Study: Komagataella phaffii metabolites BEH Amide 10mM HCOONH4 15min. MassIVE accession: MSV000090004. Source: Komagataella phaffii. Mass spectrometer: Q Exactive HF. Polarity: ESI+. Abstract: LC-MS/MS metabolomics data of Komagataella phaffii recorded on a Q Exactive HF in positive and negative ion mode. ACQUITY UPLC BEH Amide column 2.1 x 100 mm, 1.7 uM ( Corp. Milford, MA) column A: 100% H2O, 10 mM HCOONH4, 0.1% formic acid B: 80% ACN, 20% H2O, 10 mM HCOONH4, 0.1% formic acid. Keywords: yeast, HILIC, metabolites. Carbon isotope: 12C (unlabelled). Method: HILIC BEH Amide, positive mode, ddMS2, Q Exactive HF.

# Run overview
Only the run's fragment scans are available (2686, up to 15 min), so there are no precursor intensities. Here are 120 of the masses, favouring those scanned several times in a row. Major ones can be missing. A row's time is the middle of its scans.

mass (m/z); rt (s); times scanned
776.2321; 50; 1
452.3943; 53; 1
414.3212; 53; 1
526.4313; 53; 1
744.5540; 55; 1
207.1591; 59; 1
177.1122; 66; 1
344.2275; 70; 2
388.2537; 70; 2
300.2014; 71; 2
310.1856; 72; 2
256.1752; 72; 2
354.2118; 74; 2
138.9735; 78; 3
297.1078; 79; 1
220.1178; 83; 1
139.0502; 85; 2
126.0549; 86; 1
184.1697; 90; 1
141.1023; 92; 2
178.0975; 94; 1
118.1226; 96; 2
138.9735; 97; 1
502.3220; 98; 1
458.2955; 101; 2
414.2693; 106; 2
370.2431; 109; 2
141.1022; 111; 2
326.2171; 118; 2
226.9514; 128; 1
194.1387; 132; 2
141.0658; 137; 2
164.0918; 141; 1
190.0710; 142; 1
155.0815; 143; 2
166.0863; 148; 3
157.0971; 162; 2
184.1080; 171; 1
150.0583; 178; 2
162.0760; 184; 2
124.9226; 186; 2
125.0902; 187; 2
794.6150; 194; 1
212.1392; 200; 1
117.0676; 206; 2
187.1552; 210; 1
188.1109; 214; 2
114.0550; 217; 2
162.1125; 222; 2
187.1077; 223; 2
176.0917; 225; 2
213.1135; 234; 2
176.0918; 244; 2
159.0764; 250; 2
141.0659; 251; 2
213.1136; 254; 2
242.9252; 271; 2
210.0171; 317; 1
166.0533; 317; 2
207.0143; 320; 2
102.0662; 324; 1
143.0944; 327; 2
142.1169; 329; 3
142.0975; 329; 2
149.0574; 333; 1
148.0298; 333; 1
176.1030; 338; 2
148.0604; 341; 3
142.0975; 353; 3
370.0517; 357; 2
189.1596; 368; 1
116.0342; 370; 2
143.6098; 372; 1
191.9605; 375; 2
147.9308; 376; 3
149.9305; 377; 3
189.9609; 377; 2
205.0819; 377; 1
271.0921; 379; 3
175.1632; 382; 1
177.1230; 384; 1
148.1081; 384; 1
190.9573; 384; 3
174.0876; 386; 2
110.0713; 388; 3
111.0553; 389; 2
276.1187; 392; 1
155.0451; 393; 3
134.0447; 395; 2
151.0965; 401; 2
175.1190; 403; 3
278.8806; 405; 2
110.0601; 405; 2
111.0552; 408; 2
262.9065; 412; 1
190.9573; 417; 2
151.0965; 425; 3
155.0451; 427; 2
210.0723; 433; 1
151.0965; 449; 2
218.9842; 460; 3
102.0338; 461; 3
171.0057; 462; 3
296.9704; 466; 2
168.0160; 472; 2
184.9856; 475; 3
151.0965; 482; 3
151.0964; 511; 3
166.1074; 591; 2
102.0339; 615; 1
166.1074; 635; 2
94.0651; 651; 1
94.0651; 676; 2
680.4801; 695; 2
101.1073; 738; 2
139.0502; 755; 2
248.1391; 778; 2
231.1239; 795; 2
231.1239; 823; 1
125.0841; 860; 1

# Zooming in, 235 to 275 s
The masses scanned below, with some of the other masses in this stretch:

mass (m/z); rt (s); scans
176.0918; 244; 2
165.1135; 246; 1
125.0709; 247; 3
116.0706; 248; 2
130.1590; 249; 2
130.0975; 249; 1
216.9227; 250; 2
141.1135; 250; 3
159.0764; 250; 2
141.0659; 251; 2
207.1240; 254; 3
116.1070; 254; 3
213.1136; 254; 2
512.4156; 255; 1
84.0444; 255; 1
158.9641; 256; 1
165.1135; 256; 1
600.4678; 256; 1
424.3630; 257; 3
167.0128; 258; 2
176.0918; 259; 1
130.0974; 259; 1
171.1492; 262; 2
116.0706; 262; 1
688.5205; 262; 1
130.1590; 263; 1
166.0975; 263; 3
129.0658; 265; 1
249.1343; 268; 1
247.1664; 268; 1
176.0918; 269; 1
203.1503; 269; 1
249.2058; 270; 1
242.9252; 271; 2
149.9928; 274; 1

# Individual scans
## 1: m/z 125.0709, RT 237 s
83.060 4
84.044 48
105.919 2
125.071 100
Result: Composition C6H9N2O+; not identified further.
Fragment ions:
  m/z 83.060 C4H7N2+ (C2H2O lost)
  m/z 84.044 C4H6NO+ (C2H3N lost)
  m/z 125.071 C6H9N2O+ precursor

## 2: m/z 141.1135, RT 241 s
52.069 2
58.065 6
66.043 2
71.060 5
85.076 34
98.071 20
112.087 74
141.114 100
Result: Putatively Methenamine (C6H12N4, [M+H]+): C1N2CN3CN1CN(C2)C3.
Fragment ions:
  m/z 58.065 C3H8N+ (C3H5N3 lost)
  m/z 71.060 C3H7N2+ (C3H6N2 lost)
  m/z 85.076 C4H9N2+ (C2H4N2 lost)
  m/z 98.071 C4H8N3+ (C2H5N lost)
  m/z 112.087 C5H10N3+ (CH3N lost)
  m/z 141.114 C6H13N4+ precursor

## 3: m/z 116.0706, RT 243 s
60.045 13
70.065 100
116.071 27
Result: Proline, O=C(O)C1CCCN1; C5H9NO2, [M+H]+. No standard was run.
Ranked candidates for C5H9NO2 [M+H]+:
  Proline, O=C(O)C1CCCN1 (0.92)
  other (0.08)
Fragment ions:
  m/z 60.045 C2H6NO+ (C3H4O lost)
  m/z 70.065 C4H8N+ pyrrolinium (proline/pyrrolidine immonium)
  m/z 116.071 C5H10NO2+ precursor

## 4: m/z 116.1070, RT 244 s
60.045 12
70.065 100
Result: Composition C6H14NO+; not identified further.
Fragment ions:
  m/z 60.045 C2H6NO+ (C4H8 lost)
  m/z 70.065 C4H8N+ (C2H6O lost)

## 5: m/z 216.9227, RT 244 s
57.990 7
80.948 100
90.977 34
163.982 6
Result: Likely inorganic or metal-containing ion.

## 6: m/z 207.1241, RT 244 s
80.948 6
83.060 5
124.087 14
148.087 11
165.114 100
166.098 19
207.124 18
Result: Likely formula C10H14N4O ([M+H]+, ion C10H15N4O+).
Fragment ions:
  m/z 83.060 C4H7N2+
  m/z 124.087 C6H10N3+ (C4H5NO lost)
  m/z 148.087 C8H10N3+ (C2H5NO lost)
  m/z 165.114 C8H13N4+ (C2H2O lost)
  m/z 166.098 C8H12N3O+ (C2H3N lost)
  m/z 207.124 C10H15N4O+ precursor

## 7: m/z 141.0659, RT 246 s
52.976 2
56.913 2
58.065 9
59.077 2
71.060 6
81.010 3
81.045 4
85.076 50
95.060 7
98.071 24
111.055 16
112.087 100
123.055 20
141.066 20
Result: Likely formula C6H8N2O2 ([M+H]+, ion C6H9N2O2+).

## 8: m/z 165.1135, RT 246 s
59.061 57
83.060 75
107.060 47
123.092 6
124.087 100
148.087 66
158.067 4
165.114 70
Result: Composition C8H13N4+; not identified further.
Fragment ions:
  m/z 59.061 C2H7N2+
  m/z 83.060 C4H7N2+ (C4H6N2 lost)
  m/z 107.060 C6H7N2+ (C2H6N2 lost)
  m/z 123.092 C7H11N2+ (CH2N2 lost)
  m/z 124.087 C6H10N3+ (C2H3N lost)
  m/z 148.087 C8H10N3+ (NH3 lost)
  m/z 165.114 C8H13N4+ precursor

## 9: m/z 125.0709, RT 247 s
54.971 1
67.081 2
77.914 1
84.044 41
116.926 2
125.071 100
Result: Composition C6H9N2O+; not identified further.
Fragment ions:
  m/z 84.044 C4H6NO+ (C2H3N lost)
  m/z 125.071 C6H9N2O+ precursor

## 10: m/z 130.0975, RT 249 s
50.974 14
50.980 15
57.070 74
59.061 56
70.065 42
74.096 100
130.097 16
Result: Composition C5H12N3O+; not identified further.
Fragment ions:
  m/z 57.070 C4H9+ (CH3N3O lost)
  m/z 59.061 C2H7N2+ (C3H5NO lost)
  m/z 70.065 C4H8N+ (CH4N2O lost)
  m/z 74.096 C4H12N+ (CN2O lost)
  m/z 130.097 C5H12N3O+ precursor

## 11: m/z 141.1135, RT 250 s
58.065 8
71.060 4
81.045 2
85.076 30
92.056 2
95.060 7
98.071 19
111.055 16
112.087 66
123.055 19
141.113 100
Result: Formula C6H12N4, ion [M+H]+. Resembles Methenamine (C1N2CN3CN1CN(C2)C3) but not peak for peak; possibly an isomer.
Fragment ions:
  m/z 58.065 C3H8N+ (C3H5N3 lost)
  m/z 71.060 C3H7N2+ (C3H6N2 lost)
  m/z 85.076 C4H9N2+ (C2H4N2 lost)
  m/z 98.071 C4H8N3+ (C2H5N lost)
  m/z 112.087 C5H10N3+ (CH3N lost)
  m/z 141.113 C6H13N4+ precursor

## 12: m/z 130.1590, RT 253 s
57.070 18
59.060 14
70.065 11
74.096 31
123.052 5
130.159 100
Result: Composition C8H20N+; not identified further. Likely class: Organonitrogen compounds.
Fragment ions:
  m/z 57.070 C4H9+ (C4H11N lost)
  m/z 74.096 C4H12N+ (C4H8 lost)
  m/z 130.159 C8H20N+ precursor

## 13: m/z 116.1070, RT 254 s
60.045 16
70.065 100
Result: Composition C6H14NO+; not identified further.
Fragment ions:
  m/z 60.045 C2H6NO+ (C4H8 lost)
  m/z 70.065 C4H8N+ (C2H6O lost)

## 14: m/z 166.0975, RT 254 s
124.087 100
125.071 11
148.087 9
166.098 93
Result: Composition C8H12N3O+; not identified further. Likely class: Organonitrogen compounds.
Fragment ions:
  m/z 124.087 C6H10N3+ (C2H2O lost)
  m/z 125.071 C6H9N2O+ (C2H3N lost)
  m/z 148.087 C8H10N3+ (H2O lost)
  m/z 166.098 C8H12N3O+ precursor

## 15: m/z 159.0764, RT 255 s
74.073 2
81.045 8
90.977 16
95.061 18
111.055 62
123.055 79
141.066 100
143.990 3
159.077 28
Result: [M+H]+ of C6H10N2O3, probably 1-(1H-imidazol-4-yl)propane-1,2,3-triol, OCC(O)C(O)c1c[nH]cn1.
Ranked candidates for C6H10N2O3 [M+H]+:
  1-(1H-imidazol-4-yl)propane-1,2,3-triol, OCC(O)C(O)c1c[nH]cn1 (0.74)
  other (0.26)
Fragment ions:
  m/z 81.045 C4H5N2+ (C2H6O3 lost)
  m/z 95.061 C5H7N2+ (CH2O2 + H2O lost)
  m/z 111.055 C5H7N2O+ (CH4O2 lost)
  m/z 123.055 C6H7N2O+ (2 H2O lost)
  m/z 141.066 C6H9N2O2+ (H2O lost)
  m/z 159.077 C6H11N2O3+ precursor

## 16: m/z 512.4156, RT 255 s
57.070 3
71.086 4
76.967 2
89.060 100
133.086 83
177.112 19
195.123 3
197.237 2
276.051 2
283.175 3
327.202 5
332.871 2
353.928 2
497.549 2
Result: Likely formula C26H54O8 ([M+NH4]+, ion C26H58NO8+).
Ranked candidates for C26H54O8 [M+NH4]+:
  Dodecylheptaglycol, CCCCCCCCCCCCOCCOCCOCCOCCOCCOCCOCCO (0.16)
  CCCCCCCCCCC(C)OCCOCCOCCOCCOCCOCCOCCO (in silico) (0.04)
  other (0.80)
Fragment ions:
  m/z 89.060 C4H9O2+
  m/z 133.086 C6H13O3+
  m/z 177.112 C8H17O4+
  m/z 327.202 C14H31O8+

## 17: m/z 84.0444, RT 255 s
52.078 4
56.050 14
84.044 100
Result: Composition C4H6NO+; not identified further. Possibly formed in the source.
Fragment ions:
  m/z 56.050 C3H6N+ (CO lost)
  m/z 84.044 C4H6NO+ precursor

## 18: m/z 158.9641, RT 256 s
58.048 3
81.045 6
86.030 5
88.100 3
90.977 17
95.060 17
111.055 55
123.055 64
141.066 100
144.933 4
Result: No confident match or formula.

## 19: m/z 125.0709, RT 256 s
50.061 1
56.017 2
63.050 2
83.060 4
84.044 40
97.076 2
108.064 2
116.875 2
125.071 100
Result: Composition C6H9N2O+; not identified further.
Fragment ions:
  m/z 83.060 C4H7N2+ (C2H2O lost)
  m/z 84.044 C4H6NO+ (C2H3N lost)
  m/z 97.076 C5H9N2+ (CO lost)
  m/z 125.071 C6H9N2O+ precursor

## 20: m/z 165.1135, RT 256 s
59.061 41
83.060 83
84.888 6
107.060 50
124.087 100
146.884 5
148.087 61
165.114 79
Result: Composition C8H13N4+; not identified further.
Fragment ions:
  m/z 59.061 C2H7N2+
  m/z 83.060 C4H7N2+ (C4H6N2 lost)
  m/z 107.060 C6H7N2+ (C2H6N2 lost)
  m/z 124.087 C6H10N3+ (C2H3N lost)
  m/z 148.087 C8H10N3+ (NH3 lost)
  m/z 165.114 C8H13N4+ precursor

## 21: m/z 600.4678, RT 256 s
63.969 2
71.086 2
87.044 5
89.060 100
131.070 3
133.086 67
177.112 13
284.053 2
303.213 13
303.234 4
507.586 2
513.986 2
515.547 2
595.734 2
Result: Polidocanol, CCCCCCCCCCCCOCCOCCOCCOCCOCCOCCOCCOCCOCCO or a close isomer (C30H62O10, [M+NH4]+). Likely class: Organooxygen compounds.
Ranked candidates for C30H62O10 [M+NH4]+:
  Polidocanol, CCCCCCCCCCCCOCCOCCOCCOCCOCCOCCOCCOCCOCCO (0.42)
  other (0.58)
Fragment ions:
  m/z 87.044 C4H7O2+
  m/z 89.060 C4H9O2+
  m/z 133.086 C6H13O3+
  m/z 177.112 C8H17O4+

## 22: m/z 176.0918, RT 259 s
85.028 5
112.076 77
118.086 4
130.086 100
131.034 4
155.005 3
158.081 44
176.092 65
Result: Level 2: C7H13NO4 | [M+H]+ | CCNC(CCC(=O)O)C(=O)O.
Fragment ions:
  m/z 85.028 C4H5O2+ (C3H9NO2 lost)
  m/z 112.076 C6H10NO+ (CH2O2 + H2O lost)
  m/z 130.086 C6H12NO2+ (CH2O2 lost)
  m/z 131.034 C5H7O4+ (C2H7N lost)
  m/z 158.081 C7H12NO3+ (H2O lost)
  m/z 176.092 C7H14NO4+ precursor

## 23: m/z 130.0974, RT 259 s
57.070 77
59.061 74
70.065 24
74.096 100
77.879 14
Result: Composition C5H12N3O+; not identified further.
Fragment ions:
  m/z 57.070 C4H9+ (CH3N3O lost)
  m/z 59.061 C2H7N2+ (C3H5NO lost)
  m/z 70.065 C4H8N+ (CH4N2O lost)
  m/z 74.096 C4H12N+ (CN2O lost)

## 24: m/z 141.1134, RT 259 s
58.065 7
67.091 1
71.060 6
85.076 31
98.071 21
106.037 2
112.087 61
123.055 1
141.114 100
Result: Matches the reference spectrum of Methenamine. Formula C6H12N4, ion [M+H]+, structure N12CN3CN(C1)CN(C3)C2.
Fragment ions:
  m/z 58.065 C3H8N+ (C3H5N3 lost)
  m/z 71.060 C3H7N2+ (C3H6N2 lost)
  m/z 85.076 C4H9N2+ (C2H4N2 lost)
  m/z 98.071 C4H8N3+ (C2H5N lost)
  m/z 112.087 C5H10N3+ (CH3N lost)
  m/z 141.114 C6H13N4+ precursor

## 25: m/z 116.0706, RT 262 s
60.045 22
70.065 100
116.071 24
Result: Likely formula C5H9NO2 ([M+H]+, ion C5H10NO2+). Likely class: Carboxylic acids and derivatives.
Ranked candidates for C5H9NO2 [M+H]+:
  Proline, O=C(O)C1CCCN1 (0.36)
  Allylglycine, C=CCC(N)C(=O)O (0.03)
  other (0.61)
Fragment ions:
  m/z 60.045 C2H6NO+ (C3H4O lost)
  m/z 70.065 C4H8N+ (CH2O2 lost)
  m/z 116.071 C5H10NO2+ precursor

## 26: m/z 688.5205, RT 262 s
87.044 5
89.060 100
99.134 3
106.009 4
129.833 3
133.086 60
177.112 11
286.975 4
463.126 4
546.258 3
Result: Likely formula C34H70O12 ([M+NH4]+, ion C34H74NO12+).
Ranked candidates for C34H70O12 [M+NH4]+:
  CCCCCCCCCCCCOCCOCCOCCOCCOCCOCCOCCOCCOCCOCCOCCO (0.19)
  CCCCCCCCCCC(C)OCCOCCOCCOCCOCCOCCOCCOCCOCCOCCOCCO (in silico) (0.04)
  other (0.77)
Fragment ions:
  m/z 87.044 C4H7O2+
  m/z 89.060 C4H9O2+
  m/z 133.086 C6H13O3+
  m/z 177.112 C8H17O4+

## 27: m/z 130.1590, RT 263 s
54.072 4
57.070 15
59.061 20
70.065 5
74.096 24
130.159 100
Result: Composition C8H20N+; not identified further.
Fragment ions:
  m/z 57.070 C4H9+ (C4H11N lost)
  m/z 74.096 C4H12N+ (C4H8 lost)
  m/z 130.159 C8H20N+ precursor

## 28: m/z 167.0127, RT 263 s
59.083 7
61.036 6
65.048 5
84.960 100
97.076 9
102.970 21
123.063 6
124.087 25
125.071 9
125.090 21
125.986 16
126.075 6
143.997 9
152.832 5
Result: Reads as calcium adduct ion (CaC5H7N2O2+).

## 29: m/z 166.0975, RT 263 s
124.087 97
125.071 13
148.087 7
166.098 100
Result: Composition C8H12N3O+; not identified further. Likely class: Organonitrogen compounds.
Fragment ions:
  m/z 124.087 C6H10N3+ (C2H2O lost)
  m/z 125.071 C6H9N2O+ (C2H3N lost)
  m/z 148.087 C8H10N3+ (H2O lost)
  m/z 166.098 C8H12N3O+ precursor

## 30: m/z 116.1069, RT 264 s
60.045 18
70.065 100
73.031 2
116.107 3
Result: Composition C6H14NO+; not identified further.
Fragment ions:
  m/z 60.045 C2H6NO+ (C4H8 lost)
  m/z 70.065 C4H8N+ (C2H6O lost)
  m/z 116.107 C6H14NO+ precursor

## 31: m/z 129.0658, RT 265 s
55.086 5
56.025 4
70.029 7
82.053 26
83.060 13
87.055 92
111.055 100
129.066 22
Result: Likely formula C5H8N2O2 ([M+H]+, ion C5H9N2O2+).
Ranked candidates for C5H8N2O2 [M+H]+:
  2-(1H-imidazol-5-yl)ethane-1,1-diol, OC(O)Cc1cnc[nH]1 (0.48)
  1-(1H-imidazol-5-yl)ethane-1,2-diol, OCC(O)c1cnc[nH]1 (0.16)
  [4-(hydroxymethyl)-1H-imidazol-5-yl]methanol, OCc1nc[nH]c1CO (0.04)
  other (0.32)
Fragment ions:
  m/z 70.029 C3H4NO+ (C2H5NO lost)
  m/z 83.060 C4H7N2+ (CH2O2 lost)
  m/z 87.055 C3H7N2O+ (C2H2O lost)
  m/z 111.055 C5H7N2O+ (H2O lost)
  m/z 129.066 C5H9N2O2+ precursor

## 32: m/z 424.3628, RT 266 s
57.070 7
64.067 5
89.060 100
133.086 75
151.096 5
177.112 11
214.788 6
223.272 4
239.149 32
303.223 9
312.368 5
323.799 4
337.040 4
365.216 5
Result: [M+NH4]+ of C22H46O6; probably Laureth-5, CCCCCCCCCCCCOCCOCCOCCOCCOCCO or a near isomer. Likely class: Organooxygen compounds.
Ranked candidates for C22H46O6 [M+NH4]+:
  Laureth-5, CCCCCCCCCCCCOCCOCCOCCOCCOCCO (0.34)
  CCCCCCCCCCC(C)OCCOCCOCCOCCOCCO (0.06)
  other (0.60)
Fragment ions:
  m/z 57.070 C4H9+
  m/z 151.096 C6H15O4+
  m/z 239.149 C10H23O6+

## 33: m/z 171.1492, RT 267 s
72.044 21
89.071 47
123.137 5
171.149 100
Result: Likely formula C9H18N2O ([M+H]+, ion C9H19N2O+).
Ranked candidates for C9H18N2O [M+H]+:
  3-Cyclohexyl-1,1-dimethylurea, CN(C)C(=O)NC1CCCCC1 (0.24)
  other (0.76)
Fragment ions:
  m/z 72.044 C3H6NO+ (C6H13N lost)
  m/z 89.071 C3H9N2O+ (C6H10 lost)
  m/z 171.149 C9H19N2O+ precursor

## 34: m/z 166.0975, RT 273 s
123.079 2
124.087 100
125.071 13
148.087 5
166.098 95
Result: Composition C8H12N3O+; not identified further. Likely class: Organonitrogen compounds.
Fragment ions:
  m/z 124.087 C6H10N3+ (C2H2O lost)
  m/z 125.071 C6H9N2O+ (C2H3N lost)
  m/z 148.087 C8H10N3+ (H2O lost)
  m/z 166.098 C8H12N3O+ precursor

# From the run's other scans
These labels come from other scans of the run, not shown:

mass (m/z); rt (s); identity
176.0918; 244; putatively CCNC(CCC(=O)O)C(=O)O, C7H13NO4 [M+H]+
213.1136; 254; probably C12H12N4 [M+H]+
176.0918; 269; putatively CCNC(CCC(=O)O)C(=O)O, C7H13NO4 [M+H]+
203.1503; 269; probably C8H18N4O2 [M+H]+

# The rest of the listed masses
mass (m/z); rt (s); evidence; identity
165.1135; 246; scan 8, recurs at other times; C8H13N4+ (perhaps background, or a peak's tail)
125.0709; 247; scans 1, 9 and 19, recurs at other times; C6H9N2O+ (perhaps background, or a peak's tail)
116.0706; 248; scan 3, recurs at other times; Proline, C5H9NO2 [M+H]+ (perhaps background, or a peak's tail)
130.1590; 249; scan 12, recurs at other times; C8H20N+ (perhaps background, or a peak's tail)
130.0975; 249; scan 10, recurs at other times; C5H12N3O+ (perhaps background, or a peak's tail)
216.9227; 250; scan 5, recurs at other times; probably an inorganic or metal-containing ion (perhaps background, or a peak's tail)
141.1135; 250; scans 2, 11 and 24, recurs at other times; putatively Methenamine, C6H12N4 [M+H]+, usually a lab contaminant (perhaps background, or a peak's tail)
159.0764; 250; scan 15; likely 1-(1H-imidazol-4-yl)propane-1,2,3-triol, C6H10N2O3 [M+H]+
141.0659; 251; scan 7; probably C6H8N2O2 [M+H]+
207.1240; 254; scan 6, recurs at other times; probably C10H14N4O [M+H]+ (perhaps background, or a peak's tail)
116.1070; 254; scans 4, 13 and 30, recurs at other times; C6H14NO+ (perhaps background, or a peak's tail)
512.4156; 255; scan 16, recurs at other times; probably C26H54O8 [M+NH4]+ (perhaps background, or a peak's tail)
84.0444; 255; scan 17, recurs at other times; probably C4H6NO+ (perhaps background, or a peak's tail)
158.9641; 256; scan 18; no label
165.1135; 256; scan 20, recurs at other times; C8H13N4+ (perhaps background, or a peak's tail)
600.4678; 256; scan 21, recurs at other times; Polidocanol or an isomer, C30H62O10 [M+NH4]+, usually a lab contaminant (perhaps background, or a peak's tail)
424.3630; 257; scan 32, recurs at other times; likely Laureth-5 or an isomer, C22H46O6 [M+NH4]+, usually a lab contaminant (perhaps background, or a peak's tail)
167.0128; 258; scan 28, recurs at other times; probably a calcium adduct ion (perhaps background, or a peak's tail)
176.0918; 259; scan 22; putatively CCNC(CCC(=O)O)C(=O)O, C7H13NO4 [M+H]+
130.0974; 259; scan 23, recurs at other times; C5H12N3O+ (perhaps background, or a peak's tail)
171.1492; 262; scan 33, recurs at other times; probably C9H18N2O [M+H]+ (perhaps background, or a peak's tail)
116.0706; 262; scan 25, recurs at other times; probably C5H9NO2 [M+H]+ (perhaps background, or a peak's tail)
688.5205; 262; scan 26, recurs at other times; probably C34H70O12 [M+NH4]+ (perhaps background, or a peak's tail)
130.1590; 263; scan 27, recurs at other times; C8H20N+ (perhaps background, or a peak's tail)
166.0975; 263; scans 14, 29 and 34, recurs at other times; C8H12N3O+ (perhaps background, or a peak's tail)
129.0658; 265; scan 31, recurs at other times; probably C5H8N2O2 [M+H]+ (perhaps background, or a peak's tail)
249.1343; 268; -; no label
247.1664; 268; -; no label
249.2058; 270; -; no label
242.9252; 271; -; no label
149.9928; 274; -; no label